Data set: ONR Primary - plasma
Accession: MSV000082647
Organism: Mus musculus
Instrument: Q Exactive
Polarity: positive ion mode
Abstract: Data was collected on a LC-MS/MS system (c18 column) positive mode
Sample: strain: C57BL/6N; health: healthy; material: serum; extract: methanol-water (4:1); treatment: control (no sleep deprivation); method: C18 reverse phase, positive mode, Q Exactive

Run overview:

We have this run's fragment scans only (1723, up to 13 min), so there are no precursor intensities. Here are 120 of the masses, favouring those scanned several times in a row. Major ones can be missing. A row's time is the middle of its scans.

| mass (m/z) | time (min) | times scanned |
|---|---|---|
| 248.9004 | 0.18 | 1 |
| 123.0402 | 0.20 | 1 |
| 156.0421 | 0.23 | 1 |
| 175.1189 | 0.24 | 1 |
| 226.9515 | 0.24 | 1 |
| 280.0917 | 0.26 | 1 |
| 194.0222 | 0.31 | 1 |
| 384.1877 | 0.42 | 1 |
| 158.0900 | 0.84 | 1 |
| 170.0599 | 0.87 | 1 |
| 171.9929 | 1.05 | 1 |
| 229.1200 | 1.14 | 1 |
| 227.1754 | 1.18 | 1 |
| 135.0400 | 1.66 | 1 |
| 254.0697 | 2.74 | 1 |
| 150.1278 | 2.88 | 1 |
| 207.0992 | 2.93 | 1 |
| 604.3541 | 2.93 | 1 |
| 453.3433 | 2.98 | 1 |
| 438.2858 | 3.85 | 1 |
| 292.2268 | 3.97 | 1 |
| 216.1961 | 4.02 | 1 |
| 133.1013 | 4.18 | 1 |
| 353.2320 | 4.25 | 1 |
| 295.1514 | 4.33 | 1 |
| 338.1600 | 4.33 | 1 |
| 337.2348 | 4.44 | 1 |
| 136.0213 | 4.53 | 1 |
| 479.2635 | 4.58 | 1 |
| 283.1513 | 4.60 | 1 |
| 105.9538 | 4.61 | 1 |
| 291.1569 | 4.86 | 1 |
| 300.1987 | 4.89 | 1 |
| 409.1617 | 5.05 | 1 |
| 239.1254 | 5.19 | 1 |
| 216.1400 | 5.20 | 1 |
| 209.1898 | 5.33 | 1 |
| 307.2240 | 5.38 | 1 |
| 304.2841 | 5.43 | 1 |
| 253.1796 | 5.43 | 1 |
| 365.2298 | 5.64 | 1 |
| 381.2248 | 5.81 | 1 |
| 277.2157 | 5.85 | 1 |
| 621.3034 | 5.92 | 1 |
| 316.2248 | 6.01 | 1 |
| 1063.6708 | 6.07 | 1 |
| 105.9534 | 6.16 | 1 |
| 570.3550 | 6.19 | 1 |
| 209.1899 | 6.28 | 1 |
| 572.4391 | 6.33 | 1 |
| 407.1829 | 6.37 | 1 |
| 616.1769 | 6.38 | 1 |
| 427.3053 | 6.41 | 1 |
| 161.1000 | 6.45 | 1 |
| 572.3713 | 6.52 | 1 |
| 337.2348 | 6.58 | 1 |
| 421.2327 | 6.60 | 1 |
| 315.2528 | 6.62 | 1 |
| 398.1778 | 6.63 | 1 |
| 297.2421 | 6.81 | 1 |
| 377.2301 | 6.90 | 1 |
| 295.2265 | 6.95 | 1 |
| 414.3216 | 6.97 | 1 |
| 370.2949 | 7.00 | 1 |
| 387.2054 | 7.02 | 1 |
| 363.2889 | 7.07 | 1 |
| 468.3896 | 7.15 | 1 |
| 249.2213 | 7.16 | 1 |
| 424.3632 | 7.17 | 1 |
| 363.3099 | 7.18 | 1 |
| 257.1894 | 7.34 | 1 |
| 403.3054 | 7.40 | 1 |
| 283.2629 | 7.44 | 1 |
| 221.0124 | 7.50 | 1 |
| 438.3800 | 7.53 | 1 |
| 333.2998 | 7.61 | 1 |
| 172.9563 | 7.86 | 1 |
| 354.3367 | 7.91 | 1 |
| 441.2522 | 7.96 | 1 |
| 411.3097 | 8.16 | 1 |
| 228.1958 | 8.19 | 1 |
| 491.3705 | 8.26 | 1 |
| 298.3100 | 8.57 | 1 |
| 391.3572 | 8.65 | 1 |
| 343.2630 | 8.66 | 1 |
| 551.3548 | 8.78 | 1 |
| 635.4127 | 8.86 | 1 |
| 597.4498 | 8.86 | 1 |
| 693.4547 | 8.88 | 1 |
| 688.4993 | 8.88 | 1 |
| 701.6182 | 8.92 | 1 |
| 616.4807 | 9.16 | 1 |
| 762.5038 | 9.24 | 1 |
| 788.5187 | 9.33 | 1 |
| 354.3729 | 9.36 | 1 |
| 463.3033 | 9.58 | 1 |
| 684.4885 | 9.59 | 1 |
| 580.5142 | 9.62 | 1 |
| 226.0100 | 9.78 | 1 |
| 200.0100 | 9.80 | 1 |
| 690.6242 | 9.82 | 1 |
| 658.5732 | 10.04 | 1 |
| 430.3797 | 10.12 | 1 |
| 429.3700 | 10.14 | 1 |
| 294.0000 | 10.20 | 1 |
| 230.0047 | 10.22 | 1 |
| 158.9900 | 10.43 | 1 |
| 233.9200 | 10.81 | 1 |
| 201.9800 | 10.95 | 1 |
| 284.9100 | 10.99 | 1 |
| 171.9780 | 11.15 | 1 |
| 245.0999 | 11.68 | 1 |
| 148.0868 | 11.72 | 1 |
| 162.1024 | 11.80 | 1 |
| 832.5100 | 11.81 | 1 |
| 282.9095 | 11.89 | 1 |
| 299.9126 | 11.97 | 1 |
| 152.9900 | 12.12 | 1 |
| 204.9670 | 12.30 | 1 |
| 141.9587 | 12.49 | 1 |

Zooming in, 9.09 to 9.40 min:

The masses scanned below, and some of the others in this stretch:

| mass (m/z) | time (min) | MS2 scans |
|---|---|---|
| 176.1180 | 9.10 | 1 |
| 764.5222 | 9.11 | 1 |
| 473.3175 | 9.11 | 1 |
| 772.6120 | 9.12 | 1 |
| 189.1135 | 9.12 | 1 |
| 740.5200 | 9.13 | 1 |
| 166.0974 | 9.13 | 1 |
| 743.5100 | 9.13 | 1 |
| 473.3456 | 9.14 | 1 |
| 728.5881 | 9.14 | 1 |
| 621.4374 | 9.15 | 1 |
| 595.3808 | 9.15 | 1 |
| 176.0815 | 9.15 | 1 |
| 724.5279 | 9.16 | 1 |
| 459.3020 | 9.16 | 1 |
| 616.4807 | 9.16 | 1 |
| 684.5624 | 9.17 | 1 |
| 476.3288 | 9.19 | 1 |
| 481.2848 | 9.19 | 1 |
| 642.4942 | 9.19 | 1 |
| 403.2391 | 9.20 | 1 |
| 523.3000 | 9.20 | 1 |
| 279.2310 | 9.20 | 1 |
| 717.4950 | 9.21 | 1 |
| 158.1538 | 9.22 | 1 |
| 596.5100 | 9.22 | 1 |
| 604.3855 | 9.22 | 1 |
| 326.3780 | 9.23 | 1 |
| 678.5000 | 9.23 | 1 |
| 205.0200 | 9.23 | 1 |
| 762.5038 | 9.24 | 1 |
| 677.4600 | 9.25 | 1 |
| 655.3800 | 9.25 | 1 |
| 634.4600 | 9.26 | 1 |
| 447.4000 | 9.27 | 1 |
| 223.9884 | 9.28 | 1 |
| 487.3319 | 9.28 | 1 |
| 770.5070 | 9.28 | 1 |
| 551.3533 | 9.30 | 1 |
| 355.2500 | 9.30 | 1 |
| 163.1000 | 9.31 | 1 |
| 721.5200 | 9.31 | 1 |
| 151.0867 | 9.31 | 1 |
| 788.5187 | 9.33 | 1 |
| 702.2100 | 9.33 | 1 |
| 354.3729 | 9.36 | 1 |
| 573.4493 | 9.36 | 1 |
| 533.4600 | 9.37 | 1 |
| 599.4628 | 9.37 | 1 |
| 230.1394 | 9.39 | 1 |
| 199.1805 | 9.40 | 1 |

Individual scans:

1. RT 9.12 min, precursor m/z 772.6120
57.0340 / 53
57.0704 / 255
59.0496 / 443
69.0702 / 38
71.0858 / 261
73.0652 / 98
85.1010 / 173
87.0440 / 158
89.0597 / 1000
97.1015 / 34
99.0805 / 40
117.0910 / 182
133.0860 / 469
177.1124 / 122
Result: [M+NH4]+ of C40H82O12; a weak lead is CCCCCCCCCCCCCCCCCCOCCOCCOCCOCCOCCOCCOCCOCCOCCOCCOCCO or something close to it. Estimated probability 0.57. Class: Organooxygen compounds.
Peak formulas, by exact mass:
- 57.0340 = C3H5O+
- 57.0704 = C4H9+
- 59.0496 = C3H7O+
- 71.0858 = C5H11+
- 73.0652 = C4H9O+
- 85.1010 = C6H13+
- 87.0440 = C4H7O2+
- 89.0597 = C4H9O2+
- 117.0910 = C6H13O2+
- 133.0860 = C6H13O3+
- 177.1124 = C8H17O4+

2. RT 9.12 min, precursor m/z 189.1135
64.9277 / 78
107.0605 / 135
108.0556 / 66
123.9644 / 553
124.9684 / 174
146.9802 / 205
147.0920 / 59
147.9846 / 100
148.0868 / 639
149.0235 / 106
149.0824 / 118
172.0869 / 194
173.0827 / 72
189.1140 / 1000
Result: Composition C10H13N4+; not identified further. This scan alone may not settle the call. Estimated probability 0.98.
Peak formulas, by exact mass:
- 107.0605 = C6H7N2+
- 108.0556 = C5H6N3+
- 147.0920 = C9H11N2+
- 148.0868 = C8H10N3+
- 149.0824 = C7H9N4+
- 172.0869 = C10H10N3+
- 173.0827 = C9H9N4+
- 189.1140 = precursor

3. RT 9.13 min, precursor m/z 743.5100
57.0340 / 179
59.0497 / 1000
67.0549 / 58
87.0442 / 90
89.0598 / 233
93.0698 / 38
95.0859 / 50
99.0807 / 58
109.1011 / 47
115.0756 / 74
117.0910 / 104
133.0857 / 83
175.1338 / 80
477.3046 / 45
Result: Tentative formulas, best first: C44H71O9+ 0.72. The first would be C44H70O9 as [M+H]+. Under C44H71O9+: peaks explained: 477.3046 C24H45O9+, 175.1338 C9H19O3+, 117.0910 C6H13O2+, 115.0756 C6H11O2+, 109.1011 C8H13+, 99.0807 C6H11O+, 95.0859 C7H11+, 87.0442 C4H7O2+, 67.0549 C5H7+, 59.0497 C3H7O+, 57.0340 C3H5O+.

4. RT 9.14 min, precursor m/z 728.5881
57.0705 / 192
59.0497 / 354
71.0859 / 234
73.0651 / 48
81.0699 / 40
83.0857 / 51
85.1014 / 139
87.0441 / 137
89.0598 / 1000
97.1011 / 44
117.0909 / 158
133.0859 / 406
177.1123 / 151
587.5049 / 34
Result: Ion C38H82NO11+, likely [M+NH4]+ of C38H78O11; structure open. Estimated probability 0.90. Class: Organooxygen compounds.
Peak formulas, by exact mass:
- 57.0705 = C4H9+
- 59.0497 = C3H7O+
- 71.0859 = C5H11+
- 73.0651 = C4H9O+
- 83.0857 = C6H11+
- 85.1014 = C6H13+
- 87.0441 = C4H7O2+
- 97.1011 = C7H13+
- 117.0909 = C6H13O2+
Ranked candidates for C38H78O11 [M+NH4]+:
- CCCCCCCCCCCCCCCCCCOCCOCCOCCOCCOCCOCCOCCOCCOCCOCCO 11%
- CCCCCCCCCCCCCCOCC(C)OCC(C)OCC(C)OCC(C)OCCOCCOCCOCCOCCOCCO 10%
- CCCCCCCCCCCCCCCOCC(C)OCC(C)OCC(C)OCCOCCOCCOCCOCCOCCOCCO 5%
- CCCCCCCCCCCCOCC(C)OCC(C)OCC(C)OCC(C)OCC(C)OCC(C)OCCOCCOCCOCCO 5%
- CCCCCCCCCCCCCCCCOCC(C)OCC(C)OCCOCCOCCOCCOCCOCCOCCOCCO (in silico) 4%
- none of these 65%

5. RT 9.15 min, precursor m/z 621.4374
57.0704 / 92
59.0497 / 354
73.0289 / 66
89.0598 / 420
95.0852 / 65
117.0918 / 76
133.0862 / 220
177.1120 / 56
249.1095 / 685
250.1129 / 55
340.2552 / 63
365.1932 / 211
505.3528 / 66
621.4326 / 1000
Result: Fragments with one fitting formula: 133.0862 C6H13O3+, 95.0852 C7H11+, 89.0598 C4H9O2+, 73.0289 C3H5O2+, 59.0497 C3H7O+, 57.0704 C4H9+. Possible markers: 133.0862 (polyethylene glycol unit), 89.0598 (polyethylene glycol unit).

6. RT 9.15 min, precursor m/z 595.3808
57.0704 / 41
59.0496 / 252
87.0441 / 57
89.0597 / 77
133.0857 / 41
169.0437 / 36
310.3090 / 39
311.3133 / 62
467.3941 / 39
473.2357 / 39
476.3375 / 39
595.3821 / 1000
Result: Tentative composition C31H56NaO9+. Another ion of the same compound would help confirm this. Estimated probability 0.52.
Peak formulas, by exact mass:
- 57.0704 = C4H9+
- 59.0496 = C3H7O+
- 87.0441 = C4H7O2+
- 595.3821 = precursor

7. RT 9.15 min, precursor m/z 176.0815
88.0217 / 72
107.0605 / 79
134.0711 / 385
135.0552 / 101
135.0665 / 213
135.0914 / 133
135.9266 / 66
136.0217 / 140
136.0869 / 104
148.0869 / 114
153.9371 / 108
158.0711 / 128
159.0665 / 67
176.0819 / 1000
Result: Composition C9H10N3O+; not identified further.

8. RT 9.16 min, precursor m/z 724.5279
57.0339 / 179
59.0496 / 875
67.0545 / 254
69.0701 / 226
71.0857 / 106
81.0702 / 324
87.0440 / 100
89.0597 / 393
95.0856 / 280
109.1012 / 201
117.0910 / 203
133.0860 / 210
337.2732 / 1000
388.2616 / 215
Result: A weak lead: PE O-36:5, C41H74NO7P, [M+H]+. This scan alone may not settle the call. Estimated probability 0.63.
Peak formulas, by exact mass:
- 57.0339 = C3H5O+
- 59.0496 = C3H7O+
- 67.0545 = C5H7+
- 69.0701 = C5H9+
- 71.0857 = C5H11+
- 81.0702 = C6H9+
- 87.0440 = C4H7O2+
- 95.0856 = C7H11+
- 109.1012 = C8H13+
- 117.0910 = C6H13O2+
- 337.2732 = C21H37O3+
- 388.2616 = C20H39NO4P+

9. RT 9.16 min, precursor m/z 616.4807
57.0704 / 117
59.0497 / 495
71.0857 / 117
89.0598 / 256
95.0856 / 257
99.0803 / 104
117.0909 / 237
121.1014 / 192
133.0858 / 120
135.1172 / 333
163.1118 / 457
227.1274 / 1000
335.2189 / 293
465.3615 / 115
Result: Tentative composition C34H66NO8+.
Peak formulas, by exact mass:
- 57.0704 = C4H9+
- 59.0497 = C3H7O+
- 71.0857 = C5H11+
- 95.0856 = C7H11+
- 99.0803 = C6H11O+
- 117.0909 = C6H13O2+
- 121.1014 = C9H13+
- 135.1172 = C10H15+
- 163.1118 = C11H15O+
- 227.1274 = C12H19O4+

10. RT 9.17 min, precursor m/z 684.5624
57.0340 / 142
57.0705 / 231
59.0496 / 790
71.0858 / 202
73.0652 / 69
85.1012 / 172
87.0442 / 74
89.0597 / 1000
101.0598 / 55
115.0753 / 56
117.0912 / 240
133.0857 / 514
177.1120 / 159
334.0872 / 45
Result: Ion C36H78NO10+, likely [M+NH4]+ of C36H74O10; structure open. Estimated probability 0.95. Class: Organooxygen compounds.
Peak formulas, by exact mass:
- 57.0340 = C3H5O+
- 57.0705 = C4H9+
- 59.0496 = C3H7O+
- 71.0858 = C5H11+
- 73.0652 = C4H9O+
- 85.1012 = C6H13+
- 87.0442 = C4H7O2+
- 101.0598 = C5H9O2+
- 115.0753 = C6H11O2+
- 117.0912 = C6H13O2+
Ranked candidates for C36H74O10 [M+NH4]+:
- CCCCCCCCCCCCCCCCCCOCCOCCOCCOCCOCCOCCOCCOCCOCCO 18%
- CCCCCCCCCCCCCCOCC(C)OCC(C)OCC(C)OCC(C)OCCOCCOCCOCCOCCO 12%
- CCCCCCCCCCCCCCCCOCC(C)OCC(C)OCCOCCOCCOCCOCCOCCOCCO 11%
- CCCCCCCCCCCCCCCOCC(C)OCC(C)OCC(C)OCCOCCOCCOCCOCCOCCO 7%
- CCCCCCCCCCCCCOCC(C)OCC(C)OCC(C)OCC(C)OCC(C)OCCOCCOCCOCCO 4%
- none of these 48%

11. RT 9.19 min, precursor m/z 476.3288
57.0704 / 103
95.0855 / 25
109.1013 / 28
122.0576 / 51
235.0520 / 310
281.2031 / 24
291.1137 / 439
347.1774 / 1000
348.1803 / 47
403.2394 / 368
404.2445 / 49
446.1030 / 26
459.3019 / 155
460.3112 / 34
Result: Tentatively bis(2,4-ditert-butylphenyl) hydrogen phosphite, CC(C)(C)c1ccc(OP(O)Oc2ccc(C(C)(C)C)cc2C(C)(C)C)c(C(C)(C)C)c1 (C28H43O3P, [M+NH4]+). Estimated probability 0.58. Class: Benzene and substituted derivatives.
Peak formulas, by exact mass:
- 57.0704 = C4H9+
- 235.0520 = C12H12O3P+
- 291.1137 = C16H20O3P+
- 347.1774 = C20H28O3P+
- 403.2394 = C24H36O3P+
- 459.3019 = C28H44O3P+
Ranked candidates for C28H43O3P [M+NH4]+:
- bis(2,4-ditert-butylphenyl) hydrogen phosphite, CC(C)(C)c1ccc(OP(O)Oc2ccc(C(C)(C)C)cc2C(C)(C)C)c(C(C)(C)C)c1 58%
- none of these 42%

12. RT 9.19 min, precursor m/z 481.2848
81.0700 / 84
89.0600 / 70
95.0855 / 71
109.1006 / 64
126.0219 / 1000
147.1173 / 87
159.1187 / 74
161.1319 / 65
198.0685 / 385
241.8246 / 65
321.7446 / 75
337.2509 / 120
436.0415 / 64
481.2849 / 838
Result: Comes out with scan 11, and the two masses fit one molecule, C28H43O3P, as [M+NH4]+ there and [M+Na]+ here. That would make the ion C28H43NaO3P+.

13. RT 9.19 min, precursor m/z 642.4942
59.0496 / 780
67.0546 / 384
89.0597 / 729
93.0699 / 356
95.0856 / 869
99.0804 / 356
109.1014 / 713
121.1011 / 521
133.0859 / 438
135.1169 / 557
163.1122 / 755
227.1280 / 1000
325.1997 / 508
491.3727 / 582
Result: Ion C36H68NO8+, likely [M+NH4]+ of C36H64O8; structure open. Estimated probability 0.87.
Peak formulas, by exact mass:
- 59.0496 = C3H7O+
- 67.0546 = C5H7+
- 93.0699 = C7H9+
- 95.0856 = C7H11+
- 99.0804 = C6H11O+
- 109.1014 = C8H13+
- 121.1011 = C9H13+
- 135.1169 = C10H15+
- 163.1122 = C11H15O+
- 227.1280 = C12H19O4+

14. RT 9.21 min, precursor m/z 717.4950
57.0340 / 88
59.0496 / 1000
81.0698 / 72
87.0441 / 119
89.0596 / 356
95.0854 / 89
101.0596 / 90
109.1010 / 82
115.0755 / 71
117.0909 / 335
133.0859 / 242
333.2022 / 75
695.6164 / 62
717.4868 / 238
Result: Fragments with one fitting formula: 133.0859 C6H13O3+, 117.0909 C6H13O2+, 115.0755 C6H11O2+, 109.1010 C8H13+, 101.0596 C5H9O2+, 95.0854 C7H11+, 89.0596 C4H9O2+, 87.0441 C4H7O2+, 81.0698 C6H9+, 59.0496 C3H7O+, 57.0340 C3H5O+. Possible markers: 133.0859 (polyethylene glycol unit), 89.0596 (polyethylene glycol unit). Tentative formulas, best first: C42H69O9+ 0.39.

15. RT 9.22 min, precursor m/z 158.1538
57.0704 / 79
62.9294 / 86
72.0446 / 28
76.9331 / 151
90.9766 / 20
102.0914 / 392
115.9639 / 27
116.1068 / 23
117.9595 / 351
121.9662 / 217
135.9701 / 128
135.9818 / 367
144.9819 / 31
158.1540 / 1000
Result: Ion C9H20NO+, likely [M+H]+ of C9H19NO; structure open.

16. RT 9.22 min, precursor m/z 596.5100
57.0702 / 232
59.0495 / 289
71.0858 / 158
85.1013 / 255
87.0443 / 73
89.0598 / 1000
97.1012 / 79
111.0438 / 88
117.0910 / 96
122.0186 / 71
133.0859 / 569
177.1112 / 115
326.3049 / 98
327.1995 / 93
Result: Ion C32H70NO8+, likely [M+NH4]+ of C32H66O8; structure open. Estimated probability 0.81. Class: Organooxygen compounds.
Peak formulas, by exact mass:
- 57.0702 = C4H9+
- 59.0495 = C3H7O+
- 71.0858 = C5H11+
- 85.1013 = C6H13+
- 87.0443 = C4H7O2+
- 97.1012 = C7H13+
- 111.0438 = C6H7O2+
- 117.0910 = C6H13O2+
- 326.3049 = C20H40NO2+
Ranked candidates for C32H66O8 [M+NH4]+:
- CCCCCCCCCCCCCCCCCCOCCOCCOCCOCCOCCOCCOCCO 49%
- none of these 51%

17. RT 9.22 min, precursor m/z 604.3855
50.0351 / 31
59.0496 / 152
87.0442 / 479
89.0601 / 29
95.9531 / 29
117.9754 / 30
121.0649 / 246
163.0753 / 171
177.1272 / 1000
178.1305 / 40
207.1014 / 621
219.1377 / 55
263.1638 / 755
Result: Likely Cc1cc(CCC(=O)OCCOCCOCCOC(=O)CCc2cc(C)c(O)c(C(C)(C)C)c2)cc(C(C)(C)C)c1O (C34H50O8, [M+NH4]+). Estimated probability 0.85. Class: Benzene and substituted derivatives.
Peak formulas, by exact mass:
- 59.0496 = C3H7O+
- 87.0442 = C4H7O2+
- 121.0649 = C8H9O+
- 163.0753 = C10H11O2+
- 177.1272 = C12H17O+ (*Cc1cc(C)c(O)c(C(C)(C)C)c1)
- 207.1014 = C12H15O3+
- 219.1377 = C14H19O2+ (*C(=O)CCc1cc(C)c(O)c(C(C)(C)C)c1)
- 263.1638 = C16H23O3+ (*CCOC(=O)CCc1cc(C)c(O)c(C(C)(C)C)c1)
Ranked candidates for C34H50O8 [M+NH4]+:
- Cc1cc(CCC(=O)OCCOCCOCCOC(=O)CCc2cc(C)c(O)c(C(C)(C)C)c2)cc(C(C)(C)C)c1O 85%
- none of these 15%

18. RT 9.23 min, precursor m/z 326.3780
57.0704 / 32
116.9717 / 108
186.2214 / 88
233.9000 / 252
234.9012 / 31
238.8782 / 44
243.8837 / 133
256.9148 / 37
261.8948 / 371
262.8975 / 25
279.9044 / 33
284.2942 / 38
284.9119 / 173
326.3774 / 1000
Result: Tentative composition C22H48N+.

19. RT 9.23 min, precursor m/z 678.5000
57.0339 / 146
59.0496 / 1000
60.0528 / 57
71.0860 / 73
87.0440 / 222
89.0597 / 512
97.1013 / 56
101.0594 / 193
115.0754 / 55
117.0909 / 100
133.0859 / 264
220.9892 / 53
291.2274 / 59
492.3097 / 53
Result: Fragments with one fitting formula: 133.0859 C6H13O3+, 117.0909 C6H13O2+, 115.0754 C6H11O2+, 101.0594 C5H9O2+, 97.1013 C7H13+, 89.0597 C4H9O2+, 87.0440 C4H7O2+, 71.0860 C5H11+, 59.0496 C3H7O+, 57.0339 C3H5O+. Possible markers: 133.0859 (polyethylene glycol unit), 89.0597 (polyethylene glycol unit).

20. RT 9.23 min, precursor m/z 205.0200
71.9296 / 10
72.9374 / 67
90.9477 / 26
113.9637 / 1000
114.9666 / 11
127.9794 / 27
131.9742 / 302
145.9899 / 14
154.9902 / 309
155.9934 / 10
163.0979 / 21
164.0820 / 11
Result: Likely inorganic or metal-containing ion. Estimated probability 0.80.

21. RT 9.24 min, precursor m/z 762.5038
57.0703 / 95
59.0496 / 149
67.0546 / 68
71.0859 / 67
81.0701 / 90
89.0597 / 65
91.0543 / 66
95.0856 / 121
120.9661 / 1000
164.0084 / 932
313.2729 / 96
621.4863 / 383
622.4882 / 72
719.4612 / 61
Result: Composition C41H74NNaO8P+; not identified further. Estimated probability 0.96. Class: Glycerophospholipids.
Peak formulas, by exact mass:
- 57.0703 = C4H9+
- 59.0496 = C3H7O+
- 67.0546 = C5H7+
- 71.0859 = C5H11+
- 81.0701 = C6H9+
- 91.0543 = C7H7+
- 95.0856 = C7H11+
- 164.0084 = C2H8NNaO4P+
- 313.2729 = C19H37O3+
- 719.4612 = C39H69NaO8P+

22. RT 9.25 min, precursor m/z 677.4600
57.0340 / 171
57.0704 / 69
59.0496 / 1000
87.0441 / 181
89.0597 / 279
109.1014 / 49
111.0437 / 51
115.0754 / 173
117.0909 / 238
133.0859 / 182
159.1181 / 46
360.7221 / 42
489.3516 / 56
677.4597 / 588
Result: Ion C37H66NaO9+, likely [M+Na]+ of C37H66O9; structure open. This scan alone may not settle the call. Estimated probability 0.75.
Peak formulas, by exact mass:
- 57.0340 = C3H5O+
- 57.0704 = C4H9+
- 59.0496 = C3H7O+
- 87.0441 = C4H7O2+
- 109.1014 = C8H13+
- 111.0437 = C6H7O2+
- 115.0754 = C6H11O2+
- 117.0909 = C6H13O2+
- 677.4597 = precursor

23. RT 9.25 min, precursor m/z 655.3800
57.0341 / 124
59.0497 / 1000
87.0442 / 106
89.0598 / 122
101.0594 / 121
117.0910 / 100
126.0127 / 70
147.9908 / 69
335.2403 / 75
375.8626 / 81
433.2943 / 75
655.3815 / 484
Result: [M+K]+ of C33H60O10; a weak lead is Nonoxynol-9, CCCCCCCCCc1ccc(OCCOCCOCCOCCOCCOCCOCCOCCOCCO)cc1 or something close to it. Another ion of the same compound would help confirm this. Estimated probability 0.50.
Peak formulas, by exact mass:
- 57.0341 = C3H5O+
- 59.0497 = C3H7O+
- 87.0442 = C4H7O2+
- 89.0598 = C4H9O2+
- 101.0594 = C5H9O2+
- 117.0910 = C6H13O2+
- 655.3815 = precursor

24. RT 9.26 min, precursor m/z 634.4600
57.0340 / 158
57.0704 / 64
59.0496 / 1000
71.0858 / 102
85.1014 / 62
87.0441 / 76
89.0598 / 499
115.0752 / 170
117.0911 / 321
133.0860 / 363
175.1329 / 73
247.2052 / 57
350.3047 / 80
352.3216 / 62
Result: Fragments with one fitting formula: 133.0860 C6H13O3+, 117.0911 C6H13O2+, 115.0752 C6H11O2+, 89.0598 C4H9O2+, 87.0441 C4H7O2+, 85.1014 C6H13+, 71.0858 C5H11+, 59.0496 C3H7O+, 57.0704 C4H9+, 57.0340 C3H5O+. Possible markers: 133.0860 (polyethylene glycol unit), 89.0598 (polyethylene glycol unit).

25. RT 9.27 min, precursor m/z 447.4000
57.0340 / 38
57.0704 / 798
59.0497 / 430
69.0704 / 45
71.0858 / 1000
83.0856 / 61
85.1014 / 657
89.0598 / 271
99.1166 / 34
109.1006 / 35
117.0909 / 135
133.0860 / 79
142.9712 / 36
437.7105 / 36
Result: Fragments with one fitting formula: 133.0860 C6H13O3+, 117.0909 C6H13O2+, 89.0598 C4H9O2+, 85.1014 C6H13+, 83.0856 C6H11+, 71.0858 C5H11+, 59.0497 C3H7O+, 57.0704 C4H9+. Possible markers: 89.0598 (polyethylene glycol unit). Tentative formulas, best first: C33H51+ 0.35.

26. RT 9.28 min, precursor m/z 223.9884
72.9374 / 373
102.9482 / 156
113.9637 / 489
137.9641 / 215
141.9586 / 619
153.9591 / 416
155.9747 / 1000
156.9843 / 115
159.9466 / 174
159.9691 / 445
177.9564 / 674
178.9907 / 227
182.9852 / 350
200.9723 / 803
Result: Likely inorganic or metal-containing ion. Estimated probability 0.80.

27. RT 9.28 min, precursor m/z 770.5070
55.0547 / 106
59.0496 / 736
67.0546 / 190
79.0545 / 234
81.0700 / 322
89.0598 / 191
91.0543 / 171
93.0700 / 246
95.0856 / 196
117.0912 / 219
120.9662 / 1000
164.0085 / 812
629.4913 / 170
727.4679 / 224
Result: Fragments with one fitting formula: 117.0912 C6H13O2+, 95.0856 C7H11+, 93.0700 C7H9+, 91.0543 C7H7+, 89.0598 C4H9O2+, 81.0700 C6H9+, 79.0545 C6H7+, 67.0546 C5H7+, 59.0496 C3H7O+, 55.0547 C4H7+. Possible markers: 91.0543 (benzyl or tropylium), 89.0598 (polyethylene glycol unit).

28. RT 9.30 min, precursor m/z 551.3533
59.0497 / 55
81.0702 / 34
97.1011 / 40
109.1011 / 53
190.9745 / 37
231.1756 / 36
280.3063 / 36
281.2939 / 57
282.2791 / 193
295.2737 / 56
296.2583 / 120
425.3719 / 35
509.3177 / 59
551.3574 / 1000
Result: Fragments with one fitting formula: 109.1011 C8H13+, 97.1011 C7H13+, 81.0702 C6H9+, 59.0497 C3H7O+.

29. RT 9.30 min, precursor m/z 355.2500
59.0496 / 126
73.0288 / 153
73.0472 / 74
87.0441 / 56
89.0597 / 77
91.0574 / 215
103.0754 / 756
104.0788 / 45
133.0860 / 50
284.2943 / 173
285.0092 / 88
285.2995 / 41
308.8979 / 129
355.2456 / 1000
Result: Fragments with one fitting formula: 133.0860 C6H13O3+, 103.0754 C5H11O2+, 89.0597 C4H9O2+, 87.0441 C4H7O2+, 73.0288 C3H5O2+, 59.0496 C3H7O+.

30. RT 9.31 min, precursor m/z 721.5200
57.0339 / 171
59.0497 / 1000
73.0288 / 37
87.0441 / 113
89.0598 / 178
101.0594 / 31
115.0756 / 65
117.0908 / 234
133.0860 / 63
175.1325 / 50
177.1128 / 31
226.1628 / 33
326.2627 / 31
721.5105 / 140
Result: Fragments with one fitting formula: 133.0860 C6H13O3+, 117.0908 C6H13O2+, 115.0756 C6H11O2+, 89.0598 C4H9O2+, 87.0441 C4H7O2+, 59.0497 C3H7O+, 57.0339 C3H5O+. Possible markers: 89.0598 (polyethylene glycol unit). Tentative formulas, best first: C37H73N2O11+ 0.40; C49H69O4+ 0.35.

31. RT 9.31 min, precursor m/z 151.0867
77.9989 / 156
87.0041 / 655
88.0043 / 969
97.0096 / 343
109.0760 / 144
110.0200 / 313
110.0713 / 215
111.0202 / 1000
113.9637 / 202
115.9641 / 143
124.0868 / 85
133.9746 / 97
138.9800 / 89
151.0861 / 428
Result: Tentative composition C8H11N2O+. Much of the strong signal is not assigned to this ion.

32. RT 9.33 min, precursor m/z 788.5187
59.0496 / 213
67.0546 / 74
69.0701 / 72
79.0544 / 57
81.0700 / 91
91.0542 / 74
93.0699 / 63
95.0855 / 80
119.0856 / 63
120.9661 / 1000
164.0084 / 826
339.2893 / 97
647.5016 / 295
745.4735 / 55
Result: Composition C43H76NNaO8P+; not identified further. Estimated probability 0.93. Class: Glycerophospholipids.
Peak formulas, by exact mass:
- 59.0496 = C3H7O+
- 67.0546 = C5H7+
- 69.0701 = C5H9+
- 79.0544 = C6H7+
- 81.0700 = C6H9+
- 91.0542 = C7H7+
- 93.0699 = C7H9+
- 95.0855 = C7H11+
- 119.0856 = C9H11+
- 164.0084 = C2H8NNaO4P+
- 339.2893 = C21H39O3+

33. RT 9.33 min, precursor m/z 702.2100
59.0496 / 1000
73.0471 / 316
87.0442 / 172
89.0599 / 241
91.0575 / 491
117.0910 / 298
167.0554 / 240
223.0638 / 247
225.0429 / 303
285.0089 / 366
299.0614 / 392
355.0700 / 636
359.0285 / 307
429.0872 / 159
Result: Likely siloxane background ion. Estimated probability 0.95.

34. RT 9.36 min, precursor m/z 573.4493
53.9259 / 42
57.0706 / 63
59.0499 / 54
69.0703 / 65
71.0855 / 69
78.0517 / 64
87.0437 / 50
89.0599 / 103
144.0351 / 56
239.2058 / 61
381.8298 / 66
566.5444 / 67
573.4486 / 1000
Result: Tentative composition C34H62NaO5+. This scan alone may not settle the call. Estimated probability 0.69.
Peak formulas, by exact mass:
- 57.0706 = C4H9+
- 59.0499 = C3H7O+
- 69.0703 = C5H9+
- 71.0855 = C5H11+
- 87.0437 = C4H7O2+
- 573.4486 = precursor

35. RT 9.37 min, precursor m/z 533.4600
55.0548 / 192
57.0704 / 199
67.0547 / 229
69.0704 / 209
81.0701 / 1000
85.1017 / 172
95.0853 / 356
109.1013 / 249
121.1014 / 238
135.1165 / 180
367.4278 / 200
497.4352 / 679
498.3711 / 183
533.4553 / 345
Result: Fragments with one fitting formula: 135.1165 C10H15+, 121.1014 C9H13+, 109.1013 C8H13+, 95.0853 C7H11+, 85.1017 C6H13+, 81.0701 C6H9+, 69.0704 C5H9+, 67.0547 C5H7+, 57.0704 C4H9+, 55.0548 C4H7+.

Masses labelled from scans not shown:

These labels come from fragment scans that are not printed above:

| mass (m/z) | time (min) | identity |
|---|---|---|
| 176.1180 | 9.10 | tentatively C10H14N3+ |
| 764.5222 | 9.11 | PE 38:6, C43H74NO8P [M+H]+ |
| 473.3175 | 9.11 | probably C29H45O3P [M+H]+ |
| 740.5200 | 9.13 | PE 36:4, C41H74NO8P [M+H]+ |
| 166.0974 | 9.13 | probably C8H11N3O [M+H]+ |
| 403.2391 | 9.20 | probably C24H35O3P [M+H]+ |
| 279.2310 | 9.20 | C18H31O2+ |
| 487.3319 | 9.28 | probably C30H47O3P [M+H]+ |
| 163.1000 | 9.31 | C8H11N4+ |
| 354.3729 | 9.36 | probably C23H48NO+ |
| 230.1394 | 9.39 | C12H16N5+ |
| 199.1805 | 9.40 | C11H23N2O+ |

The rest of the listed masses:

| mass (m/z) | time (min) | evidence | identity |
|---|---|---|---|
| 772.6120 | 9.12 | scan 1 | tentatively CCCCCCCCCCCCCCCCCCOCCOCCOCCOCCOCCOCCOCCOCCOCCOCCOCCO or an isomer, C40H82O12 [M+NH4]+, usually a lab contaminant |
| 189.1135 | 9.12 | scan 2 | probably C10H13N4+ |
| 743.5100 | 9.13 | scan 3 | unknown |
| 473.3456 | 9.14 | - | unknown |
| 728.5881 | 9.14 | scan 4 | probably C38H78O11 [M+NH4]+ |
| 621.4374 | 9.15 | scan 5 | unknown |
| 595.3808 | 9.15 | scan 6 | tentatively C31H56NaO9+ |
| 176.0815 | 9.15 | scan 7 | probably C9H10N3O+ |
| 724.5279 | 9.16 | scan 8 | tentatively PE O-36:5, C41H74NO7P [M+H]+ |
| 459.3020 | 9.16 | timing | probably [M+H]+ of the molecule that gives 476.3288 (C28H43O3P), usually a lab contaminant |
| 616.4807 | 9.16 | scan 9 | tentatively C34H66NO8+ |
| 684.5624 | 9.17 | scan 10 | probably C36H74O10 [M+NH4]+ |
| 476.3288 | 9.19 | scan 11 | tentatively bis(2,4-ditert-butylphenyl) hydrogen phosphite, C28H43O3P [M+NH4]+, usually a lab contaminant |
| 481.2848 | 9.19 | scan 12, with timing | probably [M+Na]+ of the molecule that gives 476.3288 (C28H43O3P), usually a lab contaminant |
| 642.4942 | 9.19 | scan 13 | probably C36H64O8 [M+NH4]+ |
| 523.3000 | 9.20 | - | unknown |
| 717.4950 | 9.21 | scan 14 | unknown |
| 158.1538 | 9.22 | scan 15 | probably C9H19NO [M+H]+ |
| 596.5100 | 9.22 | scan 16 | probably C32H66O8 [M+NH4]+ |
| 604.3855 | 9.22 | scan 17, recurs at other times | likely Cc1cc(CCC(=O)OCCOCCOCCOC(=O)CCc2cc(C)c(O)c(C(C)(C)C)c2)cc(C(C)(C)C)c1O, C34H50O8 [M+NH4]+, usually a lab contaminant (perhaps background, or a peak's tail) |
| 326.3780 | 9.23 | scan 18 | tentatively C22H48N+ |
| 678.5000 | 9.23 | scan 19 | unknown |
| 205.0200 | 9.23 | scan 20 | probably an inorganic or metal-containing ion |
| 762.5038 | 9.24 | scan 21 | C41H74NNaO8P+ |
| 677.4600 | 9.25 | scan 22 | probably C37H66O9 [M+Na]+ |
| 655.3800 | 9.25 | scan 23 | tentatively Nonoxynol-9 or an isomer, C33H60O10 [M+K]+, usually a lab contaminant |
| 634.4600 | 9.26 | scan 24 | unknown |
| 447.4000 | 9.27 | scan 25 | unknown |
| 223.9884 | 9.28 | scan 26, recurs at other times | probably an inorganic or metal-containing ion (perhaps background, or a peak's tail) |
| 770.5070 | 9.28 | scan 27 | unknown |
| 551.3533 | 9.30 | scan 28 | unknown |
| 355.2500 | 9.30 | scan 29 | unknown |
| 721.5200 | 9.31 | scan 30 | unknown |
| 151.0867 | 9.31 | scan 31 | tentatively C8H11N2O+ (the spectrum may be mixed) |
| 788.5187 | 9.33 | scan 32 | C43H76NNaO8P+ |
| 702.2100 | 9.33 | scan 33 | probably a siloxane background ion |
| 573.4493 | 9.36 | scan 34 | tentatively C34H62NaO5+ |
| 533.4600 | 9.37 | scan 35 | unknown |
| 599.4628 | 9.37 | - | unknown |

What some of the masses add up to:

- At 9.19 min, 3 masses probably come from one molecule, tentatively bis(2,4-ditert-butylphenyl) hydrogen phosphite (C28H43O3P), usually a lab contaminant: 476.3288 [M+NH4]+, 459.3020 [M+H]+ and 481.2848 [M+Na]+.